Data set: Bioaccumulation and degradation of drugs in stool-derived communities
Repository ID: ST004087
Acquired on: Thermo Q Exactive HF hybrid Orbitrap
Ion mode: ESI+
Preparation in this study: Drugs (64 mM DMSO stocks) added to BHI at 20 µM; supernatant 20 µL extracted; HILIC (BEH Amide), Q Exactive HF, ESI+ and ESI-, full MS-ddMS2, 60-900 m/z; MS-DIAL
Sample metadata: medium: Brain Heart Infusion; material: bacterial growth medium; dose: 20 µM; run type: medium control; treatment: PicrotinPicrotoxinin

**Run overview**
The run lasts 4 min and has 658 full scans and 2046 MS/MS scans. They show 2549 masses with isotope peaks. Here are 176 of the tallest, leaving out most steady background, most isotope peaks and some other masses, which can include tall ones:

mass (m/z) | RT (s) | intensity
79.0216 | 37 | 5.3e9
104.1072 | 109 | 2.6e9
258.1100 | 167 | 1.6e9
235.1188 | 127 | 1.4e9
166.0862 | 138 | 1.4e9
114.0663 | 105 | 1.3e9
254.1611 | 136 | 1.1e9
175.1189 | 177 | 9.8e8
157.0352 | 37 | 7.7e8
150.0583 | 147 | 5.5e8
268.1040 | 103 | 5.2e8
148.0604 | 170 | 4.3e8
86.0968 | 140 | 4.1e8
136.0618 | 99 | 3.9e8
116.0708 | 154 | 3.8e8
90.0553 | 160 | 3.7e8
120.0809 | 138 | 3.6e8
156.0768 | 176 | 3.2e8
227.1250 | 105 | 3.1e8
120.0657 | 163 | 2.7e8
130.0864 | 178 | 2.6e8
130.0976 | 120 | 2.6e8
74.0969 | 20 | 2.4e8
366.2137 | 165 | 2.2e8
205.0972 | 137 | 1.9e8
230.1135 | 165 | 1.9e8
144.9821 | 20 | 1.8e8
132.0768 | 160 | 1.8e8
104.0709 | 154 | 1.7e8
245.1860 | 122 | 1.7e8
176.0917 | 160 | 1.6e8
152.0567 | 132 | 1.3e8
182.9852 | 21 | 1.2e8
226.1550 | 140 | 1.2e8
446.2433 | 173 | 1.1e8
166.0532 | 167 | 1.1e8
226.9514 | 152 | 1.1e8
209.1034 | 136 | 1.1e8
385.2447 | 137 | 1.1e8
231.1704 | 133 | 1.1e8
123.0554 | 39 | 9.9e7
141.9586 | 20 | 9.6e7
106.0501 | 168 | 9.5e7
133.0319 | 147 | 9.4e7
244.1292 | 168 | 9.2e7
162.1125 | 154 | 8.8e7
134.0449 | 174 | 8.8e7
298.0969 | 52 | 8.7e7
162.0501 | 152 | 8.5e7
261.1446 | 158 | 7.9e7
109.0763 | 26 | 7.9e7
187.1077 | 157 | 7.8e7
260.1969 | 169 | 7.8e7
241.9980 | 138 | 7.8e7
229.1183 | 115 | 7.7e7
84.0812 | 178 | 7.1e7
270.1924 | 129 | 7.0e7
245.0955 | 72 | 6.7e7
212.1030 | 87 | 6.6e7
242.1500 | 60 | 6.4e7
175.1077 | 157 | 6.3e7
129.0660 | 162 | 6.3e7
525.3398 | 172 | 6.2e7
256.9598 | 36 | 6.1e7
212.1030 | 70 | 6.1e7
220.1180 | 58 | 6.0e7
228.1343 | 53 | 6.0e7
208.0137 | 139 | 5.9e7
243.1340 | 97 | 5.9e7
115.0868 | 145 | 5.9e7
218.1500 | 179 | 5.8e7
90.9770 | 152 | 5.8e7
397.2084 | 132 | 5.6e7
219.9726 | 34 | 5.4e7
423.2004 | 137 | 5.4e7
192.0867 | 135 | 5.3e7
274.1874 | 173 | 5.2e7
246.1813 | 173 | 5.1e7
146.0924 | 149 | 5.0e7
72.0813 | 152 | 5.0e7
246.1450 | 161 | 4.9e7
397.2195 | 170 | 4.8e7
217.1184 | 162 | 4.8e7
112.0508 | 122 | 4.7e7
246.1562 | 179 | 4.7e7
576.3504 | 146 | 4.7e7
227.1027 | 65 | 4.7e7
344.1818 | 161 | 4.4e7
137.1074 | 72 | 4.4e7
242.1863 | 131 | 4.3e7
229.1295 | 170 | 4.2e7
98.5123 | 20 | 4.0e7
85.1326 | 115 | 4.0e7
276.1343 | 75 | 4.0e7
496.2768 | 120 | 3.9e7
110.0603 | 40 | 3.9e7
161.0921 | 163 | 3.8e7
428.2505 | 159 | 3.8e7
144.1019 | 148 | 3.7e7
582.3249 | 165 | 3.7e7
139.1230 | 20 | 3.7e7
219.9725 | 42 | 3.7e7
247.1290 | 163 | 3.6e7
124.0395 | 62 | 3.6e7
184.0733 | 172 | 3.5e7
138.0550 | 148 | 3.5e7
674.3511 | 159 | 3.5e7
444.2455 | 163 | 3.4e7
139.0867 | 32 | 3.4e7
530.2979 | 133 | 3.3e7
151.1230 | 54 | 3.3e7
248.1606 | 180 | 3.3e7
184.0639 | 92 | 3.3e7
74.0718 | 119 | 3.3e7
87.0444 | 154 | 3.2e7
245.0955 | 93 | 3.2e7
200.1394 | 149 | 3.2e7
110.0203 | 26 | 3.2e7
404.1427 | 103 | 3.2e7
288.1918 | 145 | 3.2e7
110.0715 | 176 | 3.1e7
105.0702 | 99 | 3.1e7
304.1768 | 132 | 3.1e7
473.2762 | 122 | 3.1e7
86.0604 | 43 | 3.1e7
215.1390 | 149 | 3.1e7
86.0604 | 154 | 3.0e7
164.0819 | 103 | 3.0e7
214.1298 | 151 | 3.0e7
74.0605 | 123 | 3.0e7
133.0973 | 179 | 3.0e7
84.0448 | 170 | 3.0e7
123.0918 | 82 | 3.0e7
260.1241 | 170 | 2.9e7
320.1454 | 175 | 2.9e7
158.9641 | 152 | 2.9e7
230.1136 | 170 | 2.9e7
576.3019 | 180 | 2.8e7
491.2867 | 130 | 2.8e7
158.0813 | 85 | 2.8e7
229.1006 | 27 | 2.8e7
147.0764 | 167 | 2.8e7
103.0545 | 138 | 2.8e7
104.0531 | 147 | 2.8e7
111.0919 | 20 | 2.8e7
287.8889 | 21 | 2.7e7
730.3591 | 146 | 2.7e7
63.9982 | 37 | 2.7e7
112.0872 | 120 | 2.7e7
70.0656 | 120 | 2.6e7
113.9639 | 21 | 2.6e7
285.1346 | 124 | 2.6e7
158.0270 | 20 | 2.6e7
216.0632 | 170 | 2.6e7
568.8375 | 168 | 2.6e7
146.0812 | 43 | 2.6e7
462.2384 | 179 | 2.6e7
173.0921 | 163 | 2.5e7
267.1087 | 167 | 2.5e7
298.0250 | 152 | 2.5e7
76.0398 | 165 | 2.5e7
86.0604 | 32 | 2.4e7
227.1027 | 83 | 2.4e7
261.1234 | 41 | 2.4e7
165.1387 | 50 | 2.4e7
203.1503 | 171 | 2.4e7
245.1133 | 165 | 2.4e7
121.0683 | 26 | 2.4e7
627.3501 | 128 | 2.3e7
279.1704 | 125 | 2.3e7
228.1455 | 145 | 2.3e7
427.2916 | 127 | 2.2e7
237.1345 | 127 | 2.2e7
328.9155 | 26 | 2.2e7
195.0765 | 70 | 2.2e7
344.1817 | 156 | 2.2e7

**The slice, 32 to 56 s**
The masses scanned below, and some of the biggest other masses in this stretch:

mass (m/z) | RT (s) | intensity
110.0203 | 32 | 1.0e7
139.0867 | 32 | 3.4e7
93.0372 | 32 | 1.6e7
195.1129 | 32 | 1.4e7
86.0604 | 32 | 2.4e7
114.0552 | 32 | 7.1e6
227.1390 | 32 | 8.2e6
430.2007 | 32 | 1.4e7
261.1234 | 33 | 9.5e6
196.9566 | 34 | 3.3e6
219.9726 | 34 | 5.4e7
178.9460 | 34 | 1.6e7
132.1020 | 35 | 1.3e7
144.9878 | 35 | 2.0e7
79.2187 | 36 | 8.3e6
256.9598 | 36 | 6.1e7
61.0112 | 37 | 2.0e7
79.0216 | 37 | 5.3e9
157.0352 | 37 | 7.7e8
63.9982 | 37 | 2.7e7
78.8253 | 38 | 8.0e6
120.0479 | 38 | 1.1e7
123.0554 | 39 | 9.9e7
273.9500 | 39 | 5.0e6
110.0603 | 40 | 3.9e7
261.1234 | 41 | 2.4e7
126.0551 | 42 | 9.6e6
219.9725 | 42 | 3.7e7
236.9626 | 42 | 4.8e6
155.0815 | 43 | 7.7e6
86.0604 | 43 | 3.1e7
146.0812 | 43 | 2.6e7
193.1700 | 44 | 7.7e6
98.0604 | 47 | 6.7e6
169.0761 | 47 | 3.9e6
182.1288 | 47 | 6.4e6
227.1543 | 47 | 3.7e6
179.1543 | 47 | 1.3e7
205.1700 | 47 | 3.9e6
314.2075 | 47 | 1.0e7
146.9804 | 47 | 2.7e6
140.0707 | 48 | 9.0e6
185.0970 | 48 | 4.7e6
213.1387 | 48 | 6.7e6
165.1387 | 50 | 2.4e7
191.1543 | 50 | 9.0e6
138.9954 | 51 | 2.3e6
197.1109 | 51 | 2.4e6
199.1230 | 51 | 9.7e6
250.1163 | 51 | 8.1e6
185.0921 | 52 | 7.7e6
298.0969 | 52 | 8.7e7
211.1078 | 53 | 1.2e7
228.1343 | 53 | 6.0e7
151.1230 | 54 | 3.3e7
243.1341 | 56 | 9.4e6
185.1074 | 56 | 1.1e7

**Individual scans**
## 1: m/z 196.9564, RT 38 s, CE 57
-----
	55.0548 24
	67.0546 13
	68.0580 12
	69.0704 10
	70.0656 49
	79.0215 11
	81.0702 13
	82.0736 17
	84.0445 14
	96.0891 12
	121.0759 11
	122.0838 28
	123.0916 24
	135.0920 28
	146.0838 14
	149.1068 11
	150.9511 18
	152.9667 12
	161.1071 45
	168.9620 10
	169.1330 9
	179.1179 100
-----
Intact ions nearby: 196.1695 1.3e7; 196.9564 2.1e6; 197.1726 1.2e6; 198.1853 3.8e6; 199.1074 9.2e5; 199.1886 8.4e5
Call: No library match. Formula: undetermined. Neutral losses: CO2 to 152.9667, CH2O2 to 150.9511.

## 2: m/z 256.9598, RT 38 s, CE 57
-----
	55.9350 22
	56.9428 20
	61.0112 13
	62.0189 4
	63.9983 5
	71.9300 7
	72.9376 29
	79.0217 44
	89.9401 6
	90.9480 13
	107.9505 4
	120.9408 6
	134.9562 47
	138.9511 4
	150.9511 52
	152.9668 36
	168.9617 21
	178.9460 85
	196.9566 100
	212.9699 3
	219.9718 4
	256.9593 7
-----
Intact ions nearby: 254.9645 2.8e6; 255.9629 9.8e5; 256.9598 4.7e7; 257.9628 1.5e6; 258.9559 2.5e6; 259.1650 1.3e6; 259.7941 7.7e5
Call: Reads as inorganic or metal-containing ion.

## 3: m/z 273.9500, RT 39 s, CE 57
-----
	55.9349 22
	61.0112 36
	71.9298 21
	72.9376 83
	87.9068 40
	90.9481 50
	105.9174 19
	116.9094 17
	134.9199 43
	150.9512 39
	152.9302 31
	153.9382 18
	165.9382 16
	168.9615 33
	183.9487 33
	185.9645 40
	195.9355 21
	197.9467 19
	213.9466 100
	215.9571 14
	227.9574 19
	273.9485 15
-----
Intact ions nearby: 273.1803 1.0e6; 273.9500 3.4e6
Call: Reads as inorganic or metal-containing ion.

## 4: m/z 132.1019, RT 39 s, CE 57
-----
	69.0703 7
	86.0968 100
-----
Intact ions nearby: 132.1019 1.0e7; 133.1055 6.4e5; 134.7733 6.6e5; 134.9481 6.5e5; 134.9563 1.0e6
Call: Tentatively Isoleucine, CCC(C)C(N)C(=O)O or a related isomer (C6H13NO2, [M+H]+). Likely class: Carboxylic acids and derivatives.
Assigned peaks:
69.0703 C5H9+ (CH5NO2 lost)
86.0968 C5H12N+ (CH2O2 lost)

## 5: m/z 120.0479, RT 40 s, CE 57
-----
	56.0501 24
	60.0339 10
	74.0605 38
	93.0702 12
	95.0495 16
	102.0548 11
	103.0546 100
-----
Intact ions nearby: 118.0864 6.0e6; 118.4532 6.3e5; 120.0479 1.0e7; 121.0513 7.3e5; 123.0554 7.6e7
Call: Ion formula C4H10NOS+; adduct and structure open. This ion alone may not settle the call.

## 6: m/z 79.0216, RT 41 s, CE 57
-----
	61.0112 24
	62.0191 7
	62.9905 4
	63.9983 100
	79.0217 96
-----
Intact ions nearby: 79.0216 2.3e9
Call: Dimethyl sulfoxide, C[S+](C)[O-]; C2H6OS, [M+H]+. No standard was run.
Possible structures for C2H6OS [M+H]+ (probability):
Dimethyl sulfoxide, C[S+](C)[O-] (0.90)
not listed (0.10)
Assigned peaks:
61.0112 C2H5S+ (H2O lost)
79.0217 precursor

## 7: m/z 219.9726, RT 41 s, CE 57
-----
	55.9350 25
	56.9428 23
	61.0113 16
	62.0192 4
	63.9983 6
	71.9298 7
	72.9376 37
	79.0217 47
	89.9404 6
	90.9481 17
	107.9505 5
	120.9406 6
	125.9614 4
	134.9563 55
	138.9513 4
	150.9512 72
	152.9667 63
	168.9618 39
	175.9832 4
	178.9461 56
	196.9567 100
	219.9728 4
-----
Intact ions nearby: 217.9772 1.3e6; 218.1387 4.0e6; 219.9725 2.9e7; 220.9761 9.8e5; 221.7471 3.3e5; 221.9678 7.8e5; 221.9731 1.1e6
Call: Reads as inorganic or metal-containing ion.

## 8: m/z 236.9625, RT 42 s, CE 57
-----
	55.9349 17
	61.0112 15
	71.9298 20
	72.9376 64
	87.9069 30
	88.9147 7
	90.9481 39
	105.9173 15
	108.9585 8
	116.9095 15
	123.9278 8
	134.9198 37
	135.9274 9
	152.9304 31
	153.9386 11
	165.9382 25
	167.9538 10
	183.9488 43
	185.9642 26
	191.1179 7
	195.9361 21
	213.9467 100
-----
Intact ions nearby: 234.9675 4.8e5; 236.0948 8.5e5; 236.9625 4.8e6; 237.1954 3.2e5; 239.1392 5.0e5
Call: Reads as inorganic or metal-containing ion.

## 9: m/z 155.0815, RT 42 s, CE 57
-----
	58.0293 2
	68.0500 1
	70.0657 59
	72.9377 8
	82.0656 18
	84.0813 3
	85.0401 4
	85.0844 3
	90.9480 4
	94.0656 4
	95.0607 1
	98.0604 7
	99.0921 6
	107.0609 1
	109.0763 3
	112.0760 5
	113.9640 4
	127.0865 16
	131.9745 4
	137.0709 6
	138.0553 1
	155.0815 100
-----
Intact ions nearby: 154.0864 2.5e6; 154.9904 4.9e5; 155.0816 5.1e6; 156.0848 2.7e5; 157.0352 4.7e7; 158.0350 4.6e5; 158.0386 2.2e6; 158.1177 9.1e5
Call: Likely Cyclo-prolylglycine, O=C1NCC(=O)N2CCCC12 or a close isomer (C7H10N2O2, [M+H]+).
Assigned peaks:
70.0657 C4H8N+ (C3H3NO2 lost)
82.0656 C5H8N+ (C2H3NO2 lost)
84.0813 C5H10N+ (C2HNO2 lost)
85.0401 C3H5N2O+ (C4H6O lost)
94.0656 C6H8N+ (CH3NO2 lost)
98.0604 C5H8NO+ (C2H3NO lost)
99.0921 C5H11N2+ (C2O2 lost)
109.0763 C6H9N2+ (CH2O2 lost)
112.0760 C6H10NO+ (HNCO lost)
127.0865 C6H11N2O+ (CO lost)
137.0709 C7H9N2O+ (H2O lost)
155.0815 precursor

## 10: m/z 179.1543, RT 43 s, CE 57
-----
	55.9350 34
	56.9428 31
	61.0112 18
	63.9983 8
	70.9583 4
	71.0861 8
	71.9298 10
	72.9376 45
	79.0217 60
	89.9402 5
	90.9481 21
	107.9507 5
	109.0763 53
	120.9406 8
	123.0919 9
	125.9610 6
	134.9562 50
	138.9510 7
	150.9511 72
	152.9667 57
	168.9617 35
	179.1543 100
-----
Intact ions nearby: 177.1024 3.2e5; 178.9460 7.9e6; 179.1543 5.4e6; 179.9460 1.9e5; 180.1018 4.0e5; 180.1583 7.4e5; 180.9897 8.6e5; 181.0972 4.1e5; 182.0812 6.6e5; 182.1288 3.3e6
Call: Tentative composition C11H19N2+. Much of the strong signal is not assigned to this ion. The spectrum may be mixed.

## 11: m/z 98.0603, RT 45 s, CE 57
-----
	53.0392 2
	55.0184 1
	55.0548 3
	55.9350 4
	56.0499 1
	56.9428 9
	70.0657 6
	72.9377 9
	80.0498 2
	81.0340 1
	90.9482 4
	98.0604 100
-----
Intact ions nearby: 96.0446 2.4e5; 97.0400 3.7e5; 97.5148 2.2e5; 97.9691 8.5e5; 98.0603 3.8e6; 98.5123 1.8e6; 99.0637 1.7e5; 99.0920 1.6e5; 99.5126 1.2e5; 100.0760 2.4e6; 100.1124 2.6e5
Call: Ion formula C5H8NO+; adduct and structure open. Possibly formed in the source.

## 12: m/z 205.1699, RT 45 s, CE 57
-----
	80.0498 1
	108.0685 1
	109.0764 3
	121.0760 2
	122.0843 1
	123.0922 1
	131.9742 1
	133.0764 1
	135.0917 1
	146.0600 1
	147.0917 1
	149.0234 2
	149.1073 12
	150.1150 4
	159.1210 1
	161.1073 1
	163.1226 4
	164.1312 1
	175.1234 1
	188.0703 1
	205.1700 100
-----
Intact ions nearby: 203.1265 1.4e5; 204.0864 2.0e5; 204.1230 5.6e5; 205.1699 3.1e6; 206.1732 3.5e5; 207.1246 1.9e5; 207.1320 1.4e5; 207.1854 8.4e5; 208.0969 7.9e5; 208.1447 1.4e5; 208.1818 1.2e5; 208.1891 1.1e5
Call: Ion C13H21N2+, likely [M+H]+ of C13H20N2; structure open.
Assigned peaks:
80.0498 C5H6N+
109.0764 C6H9N2+ (C7H12 lost)
121.0760 C7H9N2+ (C6H12 lost)
123.0922 C7H11N2+ (C6H10 lost)
133.0764 C8H9N2+ (C5H12 lost)
135.0917 C8H11N2+ (C5H10 lost)
147.0917 C9H11N2+ (C4H10 lost)
149.1073 C9H13N2+ (C4H8 lost)
150.1150 C9H14N2+•
161.1073 C10H13N2+ (C3H8 lost)
163.1226 C10H15N2+ (C3H6 lost)
175.1234 C11H15N2+ (C2H6 lost)
205.1700 precursor

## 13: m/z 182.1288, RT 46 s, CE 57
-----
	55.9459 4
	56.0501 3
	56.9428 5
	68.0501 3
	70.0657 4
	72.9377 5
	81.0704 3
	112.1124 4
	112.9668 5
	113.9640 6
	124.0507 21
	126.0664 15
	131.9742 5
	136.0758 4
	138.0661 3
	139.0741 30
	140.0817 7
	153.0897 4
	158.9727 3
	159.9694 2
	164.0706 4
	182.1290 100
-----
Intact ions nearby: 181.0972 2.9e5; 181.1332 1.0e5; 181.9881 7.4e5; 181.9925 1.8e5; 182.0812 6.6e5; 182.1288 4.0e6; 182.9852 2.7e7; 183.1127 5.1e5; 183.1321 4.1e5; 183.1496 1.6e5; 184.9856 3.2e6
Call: Ion C9H16N3O+, likely [M+H]+ of C9H15N3O; structure open.
Assigned peaks:
56.0501 C3H6N+
68.0501 C4H6N+
70.0657 C4H8N+
81.0704 C6H9+
112.1124 C7H14N+ (C2H2N2O lost)
124.0507 C5H6N3O+ (C4H10 lost)
126.0664 C5H8N3O+ (C4H8 lost)
136.0758 C8H10NO+ (CH6N2 lost)
138.0661 C6H8N3O+ (C3H8 lost)
139.0741 C6H9N3O+•
140.0817 C6H10N3O+ (C3H6 lost)
153.0897 C7H11N3O+•
182.1290 precursor

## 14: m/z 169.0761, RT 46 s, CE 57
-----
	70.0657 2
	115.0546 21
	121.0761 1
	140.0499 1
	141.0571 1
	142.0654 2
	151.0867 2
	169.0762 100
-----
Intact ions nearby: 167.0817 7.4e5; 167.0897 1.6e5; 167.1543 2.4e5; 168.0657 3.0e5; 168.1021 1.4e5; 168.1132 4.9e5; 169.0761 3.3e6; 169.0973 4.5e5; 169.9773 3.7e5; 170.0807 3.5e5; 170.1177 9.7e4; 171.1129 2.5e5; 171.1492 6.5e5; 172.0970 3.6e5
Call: Tentatively Norharman, c1ccc2c(c1)[nH]c1cnccc12 or a related isomer (C11H8N2, [M+H]+). Likely class: Indoles and derivatives.
Possible structures for C11H8N2 [M+H]+ (probability):
Norharman, c1ccc2c(c1)[nH]c1cnccc12 (0.38)
5-Carboline, c1ccc2c(c1)[nH]c1ccncc12 (0.04)
not listed (0.58)
Assigned peaks:
115.0546 C9H7+ (C2H2N2 lost)
142.0654 C10H8N+ (HCN lost)
169.0762 precursor

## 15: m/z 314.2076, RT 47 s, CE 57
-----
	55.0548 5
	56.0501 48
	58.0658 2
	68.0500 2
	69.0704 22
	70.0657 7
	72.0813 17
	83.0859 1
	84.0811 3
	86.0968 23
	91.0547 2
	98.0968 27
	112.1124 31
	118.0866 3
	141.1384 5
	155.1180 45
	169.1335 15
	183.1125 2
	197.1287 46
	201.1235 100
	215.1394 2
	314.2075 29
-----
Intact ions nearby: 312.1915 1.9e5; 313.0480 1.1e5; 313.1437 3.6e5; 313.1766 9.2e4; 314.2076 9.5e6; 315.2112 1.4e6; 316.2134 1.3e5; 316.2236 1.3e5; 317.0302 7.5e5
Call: Ion C15H28N3O4+, likely [M+H]+ of C15H27N3O4; structure open. Likely class: Carboxylic acids and derivatives.
Assigned peaks:
55.0548 C4H7+
56.0501 C3H6N+
69.0704 C5H9+
70.0657 C4H8N+
72.0813 C4H10N+
86.0968 C5H12N+
98.0968 C6H12N+
112.1124 C7H14N+
141.1384 C8H17N2+
155.1180 C8H15N2O+
169.1335 C9H17N2O+
197.1287 C10H17N2O2+
201.1235 C9H17N2O3+
314.2075 precursor

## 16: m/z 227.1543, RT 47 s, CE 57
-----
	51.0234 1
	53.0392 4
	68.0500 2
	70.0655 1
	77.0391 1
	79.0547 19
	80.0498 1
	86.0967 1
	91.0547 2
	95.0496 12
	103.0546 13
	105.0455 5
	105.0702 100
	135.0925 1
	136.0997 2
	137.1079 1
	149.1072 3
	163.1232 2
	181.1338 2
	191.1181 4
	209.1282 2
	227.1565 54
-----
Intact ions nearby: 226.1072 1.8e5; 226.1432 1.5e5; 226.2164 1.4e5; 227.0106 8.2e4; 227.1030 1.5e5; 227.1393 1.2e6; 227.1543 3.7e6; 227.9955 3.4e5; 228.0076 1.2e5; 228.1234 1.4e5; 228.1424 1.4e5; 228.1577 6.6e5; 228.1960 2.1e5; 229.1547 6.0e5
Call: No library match. Formula: undetermined. Fragments with one fitting formula: 105.0702 C8H9+, 103.0546 C8H7+, 79.0547 C6H7+.

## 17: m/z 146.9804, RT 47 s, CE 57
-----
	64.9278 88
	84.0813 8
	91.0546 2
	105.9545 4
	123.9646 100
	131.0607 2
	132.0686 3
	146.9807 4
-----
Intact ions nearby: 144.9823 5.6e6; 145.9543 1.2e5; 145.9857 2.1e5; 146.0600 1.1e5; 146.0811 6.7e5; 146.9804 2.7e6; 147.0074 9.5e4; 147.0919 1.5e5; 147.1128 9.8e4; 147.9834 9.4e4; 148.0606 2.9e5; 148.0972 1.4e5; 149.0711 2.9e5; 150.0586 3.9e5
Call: Reads as inorganic or metal-containing ion.

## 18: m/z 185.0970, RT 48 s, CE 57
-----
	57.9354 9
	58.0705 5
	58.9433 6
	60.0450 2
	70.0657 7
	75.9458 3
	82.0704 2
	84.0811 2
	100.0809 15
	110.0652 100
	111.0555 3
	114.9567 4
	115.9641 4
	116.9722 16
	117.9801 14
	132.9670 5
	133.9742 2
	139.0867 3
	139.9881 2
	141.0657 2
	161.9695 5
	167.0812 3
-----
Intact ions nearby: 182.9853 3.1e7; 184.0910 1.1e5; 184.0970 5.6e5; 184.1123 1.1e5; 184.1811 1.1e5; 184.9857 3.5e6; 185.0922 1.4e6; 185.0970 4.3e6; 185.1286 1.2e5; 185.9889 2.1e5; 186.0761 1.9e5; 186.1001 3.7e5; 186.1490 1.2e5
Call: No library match. Formula: undetermined. Neutral losses: C2H5NO2 to 110.0652. The spectrum may be mixed.

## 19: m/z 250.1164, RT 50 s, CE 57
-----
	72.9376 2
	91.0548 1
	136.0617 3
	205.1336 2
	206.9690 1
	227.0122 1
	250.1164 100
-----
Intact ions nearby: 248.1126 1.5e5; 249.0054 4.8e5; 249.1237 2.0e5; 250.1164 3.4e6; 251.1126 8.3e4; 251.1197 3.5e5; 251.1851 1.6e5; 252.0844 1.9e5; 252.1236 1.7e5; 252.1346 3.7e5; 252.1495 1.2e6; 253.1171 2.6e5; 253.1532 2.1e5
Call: Ion formula C10H17N3NaO3+; adduct and structure open. This ion alone may not settle the call.

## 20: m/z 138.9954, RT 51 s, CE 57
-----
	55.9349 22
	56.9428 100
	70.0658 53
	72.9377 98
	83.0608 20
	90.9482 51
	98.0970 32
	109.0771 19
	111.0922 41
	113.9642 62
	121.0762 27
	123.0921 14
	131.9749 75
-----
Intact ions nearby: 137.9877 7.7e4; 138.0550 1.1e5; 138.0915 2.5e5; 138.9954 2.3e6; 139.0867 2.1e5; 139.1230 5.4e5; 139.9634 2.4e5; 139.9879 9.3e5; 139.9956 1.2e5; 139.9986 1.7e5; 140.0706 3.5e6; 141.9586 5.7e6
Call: Reads as inorganic or metal-containing ion.

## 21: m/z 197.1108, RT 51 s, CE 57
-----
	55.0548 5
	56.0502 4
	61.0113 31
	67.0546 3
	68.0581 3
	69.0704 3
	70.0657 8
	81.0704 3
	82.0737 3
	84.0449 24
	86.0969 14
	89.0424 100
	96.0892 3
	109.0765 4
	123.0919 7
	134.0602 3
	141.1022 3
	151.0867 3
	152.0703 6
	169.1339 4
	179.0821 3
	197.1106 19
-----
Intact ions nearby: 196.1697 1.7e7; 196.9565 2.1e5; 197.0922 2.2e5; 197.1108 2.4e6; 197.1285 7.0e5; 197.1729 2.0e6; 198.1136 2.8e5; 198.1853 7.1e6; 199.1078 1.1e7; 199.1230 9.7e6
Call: Tentative composition C10H17N2S+. The spectrum may be mixed.
Assigned peaks:
55.0548 C4H7+
61.0113 C2H5S+
70.0657 C4H8N+
86.0969 C5H12N+
89.0424 C4H9S+
123.0919 C7H11N2+ (C3H6S lost)
197.1106 precursor

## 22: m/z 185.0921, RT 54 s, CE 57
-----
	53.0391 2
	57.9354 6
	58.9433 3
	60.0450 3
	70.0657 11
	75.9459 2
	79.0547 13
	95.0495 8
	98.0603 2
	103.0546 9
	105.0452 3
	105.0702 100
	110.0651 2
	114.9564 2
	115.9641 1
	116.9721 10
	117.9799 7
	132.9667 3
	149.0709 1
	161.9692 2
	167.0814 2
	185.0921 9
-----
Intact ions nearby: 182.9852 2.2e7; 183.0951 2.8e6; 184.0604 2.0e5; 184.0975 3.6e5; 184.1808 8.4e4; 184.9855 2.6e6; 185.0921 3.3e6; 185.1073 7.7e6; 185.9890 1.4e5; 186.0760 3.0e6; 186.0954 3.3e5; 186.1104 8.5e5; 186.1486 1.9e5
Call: Ion formula C8H13N2O3+; adduct and structure open. The spectrum may be mixed.

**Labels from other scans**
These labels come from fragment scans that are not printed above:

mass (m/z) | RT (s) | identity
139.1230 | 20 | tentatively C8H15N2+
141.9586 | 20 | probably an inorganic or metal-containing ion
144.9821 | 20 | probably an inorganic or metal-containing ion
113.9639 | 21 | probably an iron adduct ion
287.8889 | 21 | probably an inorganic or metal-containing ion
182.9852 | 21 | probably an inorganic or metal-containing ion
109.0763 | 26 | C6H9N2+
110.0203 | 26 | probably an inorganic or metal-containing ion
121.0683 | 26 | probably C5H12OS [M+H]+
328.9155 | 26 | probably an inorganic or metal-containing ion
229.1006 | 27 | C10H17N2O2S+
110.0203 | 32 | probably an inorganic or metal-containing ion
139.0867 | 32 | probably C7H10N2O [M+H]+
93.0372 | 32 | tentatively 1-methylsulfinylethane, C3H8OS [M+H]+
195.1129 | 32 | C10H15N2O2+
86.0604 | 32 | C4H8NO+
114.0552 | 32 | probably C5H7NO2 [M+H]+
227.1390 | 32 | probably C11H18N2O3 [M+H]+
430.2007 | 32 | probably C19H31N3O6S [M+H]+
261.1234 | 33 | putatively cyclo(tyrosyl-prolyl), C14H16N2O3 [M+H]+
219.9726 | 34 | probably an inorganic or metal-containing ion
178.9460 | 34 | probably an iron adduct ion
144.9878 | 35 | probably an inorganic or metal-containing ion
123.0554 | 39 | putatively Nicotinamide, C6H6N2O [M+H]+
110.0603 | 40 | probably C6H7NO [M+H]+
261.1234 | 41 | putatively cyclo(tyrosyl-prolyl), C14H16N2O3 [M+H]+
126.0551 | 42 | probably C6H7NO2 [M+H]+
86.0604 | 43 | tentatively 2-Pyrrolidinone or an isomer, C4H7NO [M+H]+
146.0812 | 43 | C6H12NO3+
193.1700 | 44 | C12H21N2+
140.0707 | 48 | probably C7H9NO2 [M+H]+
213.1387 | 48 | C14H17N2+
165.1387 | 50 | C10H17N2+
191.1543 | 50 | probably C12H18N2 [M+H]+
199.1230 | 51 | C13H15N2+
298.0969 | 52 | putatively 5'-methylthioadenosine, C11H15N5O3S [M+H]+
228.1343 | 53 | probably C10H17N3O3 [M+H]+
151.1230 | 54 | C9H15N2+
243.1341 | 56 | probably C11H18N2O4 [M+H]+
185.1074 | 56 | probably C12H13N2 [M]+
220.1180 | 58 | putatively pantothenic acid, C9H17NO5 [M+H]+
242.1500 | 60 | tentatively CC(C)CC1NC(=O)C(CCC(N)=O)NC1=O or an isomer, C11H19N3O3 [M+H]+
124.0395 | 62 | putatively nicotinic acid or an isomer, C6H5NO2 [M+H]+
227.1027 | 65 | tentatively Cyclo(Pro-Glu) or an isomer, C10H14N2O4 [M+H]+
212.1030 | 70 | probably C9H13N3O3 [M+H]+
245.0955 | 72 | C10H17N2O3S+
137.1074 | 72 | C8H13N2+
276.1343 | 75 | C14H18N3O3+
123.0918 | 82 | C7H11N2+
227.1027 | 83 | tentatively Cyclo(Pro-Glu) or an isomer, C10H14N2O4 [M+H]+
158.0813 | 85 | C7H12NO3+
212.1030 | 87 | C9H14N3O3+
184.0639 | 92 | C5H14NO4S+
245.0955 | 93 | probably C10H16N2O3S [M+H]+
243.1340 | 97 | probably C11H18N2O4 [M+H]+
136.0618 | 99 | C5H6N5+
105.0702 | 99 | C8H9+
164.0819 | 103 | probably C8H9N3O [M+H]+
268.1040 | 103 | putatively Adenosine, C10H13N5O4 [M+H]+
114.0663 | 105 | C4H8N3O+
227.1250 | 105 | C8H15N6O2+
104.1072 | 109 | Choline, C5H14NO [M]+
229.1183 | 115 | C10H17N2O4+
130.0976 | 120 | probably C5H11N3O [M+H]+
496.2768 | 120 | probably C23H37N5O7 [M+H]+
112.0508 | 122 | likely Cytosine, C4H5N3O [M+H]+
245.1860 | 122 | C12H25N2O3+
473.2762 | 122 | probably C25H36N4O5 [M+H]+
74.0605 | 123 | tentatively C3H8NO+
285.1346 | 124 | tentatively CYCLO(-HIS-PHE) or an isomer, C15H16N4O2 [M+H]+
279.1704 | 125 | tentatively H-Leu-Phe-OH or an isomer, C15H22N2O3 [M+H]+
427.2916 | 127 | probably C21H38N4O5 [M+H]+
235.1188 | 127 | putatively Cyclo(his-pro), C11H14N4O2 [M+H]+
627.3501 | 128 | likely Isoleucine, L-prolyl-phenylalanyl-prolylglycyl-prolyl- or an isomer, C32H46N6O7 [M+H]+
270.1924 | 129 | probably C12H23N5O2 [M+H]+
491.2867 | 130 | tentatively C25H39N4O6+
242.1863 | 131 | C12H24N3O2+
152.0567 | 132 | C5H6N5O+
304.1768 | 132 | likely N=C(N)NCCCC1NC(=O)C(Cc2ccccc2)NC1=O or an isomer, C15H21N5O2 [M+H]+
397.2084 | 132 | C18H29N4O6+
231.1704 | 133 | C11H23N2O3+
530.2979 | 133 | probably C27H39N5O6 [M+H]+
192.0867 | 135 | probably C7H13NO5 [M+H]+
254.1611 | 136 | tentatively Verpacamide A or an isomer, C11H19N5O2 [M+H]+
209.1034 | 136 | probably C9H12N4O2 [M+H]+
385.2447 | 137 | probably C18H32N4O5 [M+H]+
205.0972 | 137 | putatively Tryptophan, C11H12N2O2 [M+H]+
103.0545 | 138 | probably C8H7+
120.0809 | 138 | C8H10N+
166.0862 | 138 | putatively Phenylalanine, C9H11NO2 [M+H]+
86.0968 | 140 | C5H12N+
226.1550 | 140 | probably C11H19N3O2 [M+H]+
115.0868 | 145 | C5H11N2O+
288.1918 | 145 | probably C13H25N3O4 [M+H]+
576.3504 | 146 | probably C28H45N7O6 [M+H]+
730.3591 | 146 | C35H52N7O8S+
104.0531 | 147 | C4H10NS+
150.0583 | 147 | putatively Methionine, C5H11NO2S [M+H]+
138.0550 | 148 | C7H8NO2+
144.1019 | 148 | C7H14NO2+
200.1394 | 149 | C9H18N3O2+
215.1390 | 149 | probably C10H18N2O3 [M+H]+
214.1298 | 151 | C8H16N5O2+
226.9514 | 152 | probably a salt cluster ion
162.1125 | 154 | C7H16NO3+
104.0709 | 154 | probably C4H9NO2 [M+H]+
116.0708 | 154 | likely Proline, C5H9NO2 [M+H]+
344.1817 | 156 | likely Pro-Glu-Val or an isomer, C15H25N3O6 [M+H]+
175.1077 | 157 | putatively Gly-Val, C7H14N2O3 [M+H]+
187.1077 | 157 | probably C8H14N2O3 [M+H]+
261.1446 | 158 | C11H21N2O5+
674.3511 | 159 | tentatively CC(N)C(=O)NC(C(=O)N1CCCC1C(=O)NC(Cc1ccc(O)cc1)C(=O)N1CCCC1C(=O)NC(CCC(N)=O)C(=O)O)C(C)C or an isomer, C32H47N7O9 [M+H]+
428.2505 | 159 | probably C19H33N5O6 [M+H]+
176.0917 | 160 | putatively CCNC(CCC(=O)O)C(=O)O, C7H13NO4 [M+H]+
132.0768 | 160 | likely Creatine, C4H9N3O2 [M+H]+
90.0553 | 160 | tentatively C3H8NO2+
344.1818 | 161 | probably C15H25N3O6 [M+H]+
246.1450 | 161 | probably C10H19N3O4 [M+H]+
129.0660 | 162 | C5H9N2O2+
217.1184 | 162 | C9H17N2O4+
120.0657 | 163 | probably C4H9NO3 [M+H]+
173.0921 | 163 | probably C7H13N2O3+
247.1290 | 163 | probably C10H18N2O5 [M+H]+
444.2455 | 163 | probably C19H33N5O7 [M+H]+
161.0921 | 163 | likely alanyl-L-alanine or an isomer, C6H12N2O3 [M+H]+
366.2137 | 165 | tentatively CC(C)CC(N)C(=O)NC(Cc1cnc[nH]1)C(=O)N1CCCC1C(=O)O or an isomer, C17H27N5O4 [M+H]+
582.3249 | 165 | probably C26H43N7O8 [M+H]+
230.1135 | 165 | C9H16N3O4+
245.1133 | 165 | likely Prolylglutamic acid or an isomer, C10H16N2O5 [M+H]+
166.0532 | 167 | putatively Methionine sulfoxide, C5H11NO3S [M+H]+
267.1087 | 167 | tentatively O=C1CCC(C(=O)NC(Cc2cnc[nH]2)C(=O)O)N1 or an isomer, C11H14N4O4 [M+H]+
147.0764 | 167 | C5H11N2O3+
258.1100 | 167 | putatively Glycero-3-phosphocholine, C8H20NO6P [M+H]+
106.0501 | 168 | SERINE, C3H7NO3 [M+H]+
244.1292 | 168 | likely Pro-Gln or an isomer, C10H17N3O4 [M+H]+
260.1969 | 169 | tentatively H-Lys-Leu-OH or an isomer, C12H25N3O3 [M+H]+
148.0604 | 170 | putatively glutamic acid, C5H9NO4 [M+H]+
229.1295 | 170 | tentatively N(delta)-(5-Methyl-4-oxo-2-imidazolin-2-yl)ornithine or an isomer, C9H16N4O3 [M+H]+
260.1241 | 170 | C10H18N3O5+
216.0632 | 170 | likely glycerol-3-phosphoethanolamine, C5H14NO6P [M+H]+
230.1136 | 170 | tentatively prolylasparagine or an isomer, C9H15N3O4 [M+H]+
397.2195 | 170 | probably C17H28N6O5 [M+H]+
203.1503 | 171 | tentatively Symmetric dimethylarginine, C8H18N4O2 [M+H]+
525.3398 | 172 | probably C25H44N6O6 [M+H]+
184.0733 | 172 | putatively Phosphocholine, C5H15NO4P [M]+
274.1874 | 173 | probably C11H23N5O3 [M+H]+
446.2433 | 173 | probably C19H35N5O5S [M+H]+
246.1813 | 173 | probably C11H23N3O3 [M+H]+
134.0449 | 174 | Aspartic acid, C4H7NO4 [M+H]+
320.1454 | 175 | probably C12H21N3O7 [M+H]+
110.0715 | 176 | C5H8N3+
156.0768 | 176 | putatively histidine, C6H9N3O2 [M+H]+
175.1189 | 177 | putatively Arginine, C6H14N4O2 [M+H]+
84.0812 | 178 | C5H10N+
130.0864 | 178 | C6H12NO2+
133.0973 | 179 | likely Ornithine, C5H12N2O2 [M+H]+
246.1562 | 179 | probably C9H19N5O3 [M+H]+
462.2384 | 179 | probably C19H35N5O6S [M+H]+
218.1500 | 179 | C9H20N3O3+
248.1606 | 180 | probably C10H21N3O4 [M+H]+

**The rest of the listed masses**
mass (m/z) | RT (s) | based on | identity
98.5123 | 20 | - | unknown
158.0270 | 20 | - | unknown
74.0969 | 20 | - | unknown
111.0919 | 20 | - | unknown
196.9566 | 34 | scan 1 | unknown
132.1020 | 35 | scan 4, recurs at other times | tentatively Isoleucine or an isomer, C6H13NO2 [M+H]+ (perhaps background, or a peak's tail)
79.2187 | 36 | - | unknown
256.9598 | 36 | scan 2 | probably an inorganic or metal-containing ion
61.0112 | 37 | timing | probably [M+H-H2O]+ of the molecule that gives 79.0216 (Dimethyl sulfoxide), usually a lab contaminant
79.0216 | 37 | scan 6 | Dimethyl sulfoxide, C2H6OS [M+H]+, usually a lab contaminant
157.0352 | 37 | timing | probably [2M+H]+ of the molecule that gives 79.0216 (Dimethyl sulfoxide), usually a lab contaminant
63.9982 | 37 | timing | probably an in-source fragment of the molecule that gives 79.0216 (Dimethyl sulfoxide), usually a lab contaminant
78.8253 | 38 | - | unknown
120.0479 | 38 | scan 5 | probably C4H10NOS+
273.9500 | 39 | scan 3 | probably an inorganic or metal-containing ion
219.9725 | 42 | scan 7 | probably an inorganic or metal-containing ion
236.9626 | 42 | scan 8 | probably an inorganic or metal-containing ion
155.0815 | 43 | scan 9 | likely Cyclo-prolylglycine or an isomer, C7H10N2O2 [M+H]+
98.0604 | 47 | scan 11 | probably C5H8NO+
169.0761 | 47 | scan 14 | tentatively Norharman or an isomer, C11H8N2 [M+H]+
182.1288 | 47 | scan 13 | probably C9H15N3O [M+H]+
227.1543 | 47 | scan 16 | unknown
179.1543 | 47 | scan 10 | tentatively C11H19N2+ (the spectrum may be mixed)
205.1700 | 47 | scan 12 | probably C13H20N2 [M+H]+
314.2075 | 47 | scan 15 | probably C15H27N3O4 [M+H]+
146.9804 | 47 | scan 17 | probably an inorganic or metal-containing ion
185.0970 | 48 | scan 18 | unknown
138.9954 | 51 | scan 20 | probably an inorganic or metal-containing ion
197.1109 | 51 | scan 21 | tentatively C10H17N2S+ (the spectrum may be mixed)
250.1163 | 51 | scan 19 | probably C10H17N3NaO3+
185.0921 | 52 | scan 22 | probably C8H13N2O3+ (the spectrum may be mixed)
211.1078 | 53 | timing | probably [M+H-NH3]+ of the molecule that gives 228.1343 (C10H17N3O3)
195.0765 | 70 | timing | probably [M+H-NH3]+ of the molecule that gives 212.1030 (C9H13N3O3)
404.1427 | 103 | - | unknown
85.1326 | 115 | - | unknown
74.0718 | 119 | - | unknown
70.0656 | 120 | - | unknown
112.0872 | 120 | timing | probably [M+H-H2O]+ of the molecule that gives 130.0976 (C5H11N3O)
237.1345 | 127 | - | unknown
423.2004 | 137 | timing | probably [M+K]+ of the molecule that gives 385.2447 (C18H32N4O5)
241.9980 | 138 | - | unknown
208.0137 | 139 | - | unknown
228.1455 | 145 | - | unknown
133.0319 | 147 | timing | probably [M+H-NH3]+ of the molecule that gives 150.0583 (putatively Methionine)
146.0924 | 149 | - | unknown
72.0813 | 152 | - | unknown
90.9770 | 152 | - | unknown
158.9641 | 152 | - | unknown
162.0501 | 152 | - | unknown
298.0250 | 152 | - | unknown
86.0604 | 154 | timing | probably [M+H-H2O]+ of the molecule that gives 104.0709 (C4H9NO2)
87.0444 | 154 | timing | probably [M+H-NH3]+ of the molecule that gives 104.0709 (C4H9NO2)
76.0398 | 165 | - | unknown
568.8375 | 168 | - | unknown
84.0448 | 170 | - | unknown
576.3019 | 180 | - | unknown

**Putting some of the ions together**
- At 37 s, 4 masses probably come from one molecule, Dimethyl sulfoxide (C2H6OS), usually a lab contaminant: 79.0216 [M+H]+, 61.0112 [M+H-H2O]+, 157.0352 [2M+H]+ and 63.9982 fragment.
- At 53 s, 2 masses probably come from one molecule, C10H17N3O3: 228.1343 [M+H]+ and 211.1078 [M+H-NH3]+.
- At 70 s, 2 masses probably come from one molecule, C9H13N3O3: 212.1030 [M+H]+ and 195.0765 [M+H-NH3]+.
- At 120 s, 2 masses probably come from one molecule, C5H11N3O: 130.0976 [M+H]+ and 112.0872 [M+H-H2O]+.
- At 137 s, 2 masses probably come from one molecule, C18H32N4O5: 385.2447 [M+H]+ and 423.2004 [M+K]+.
- At 147 s, 2 masses probably come from one molecule, putatively Methionine (C5H11NO2S): 150.0583 [M+H]+ and 133.0319 [M+H-NH3]+.
- At 154 s, 3 masses probably come from one molecule, C4H9NO2: 104.0709 [M+H]+, 86.0604 [M+H-H2O]+ and 87.0444 [M+H-NH3]+.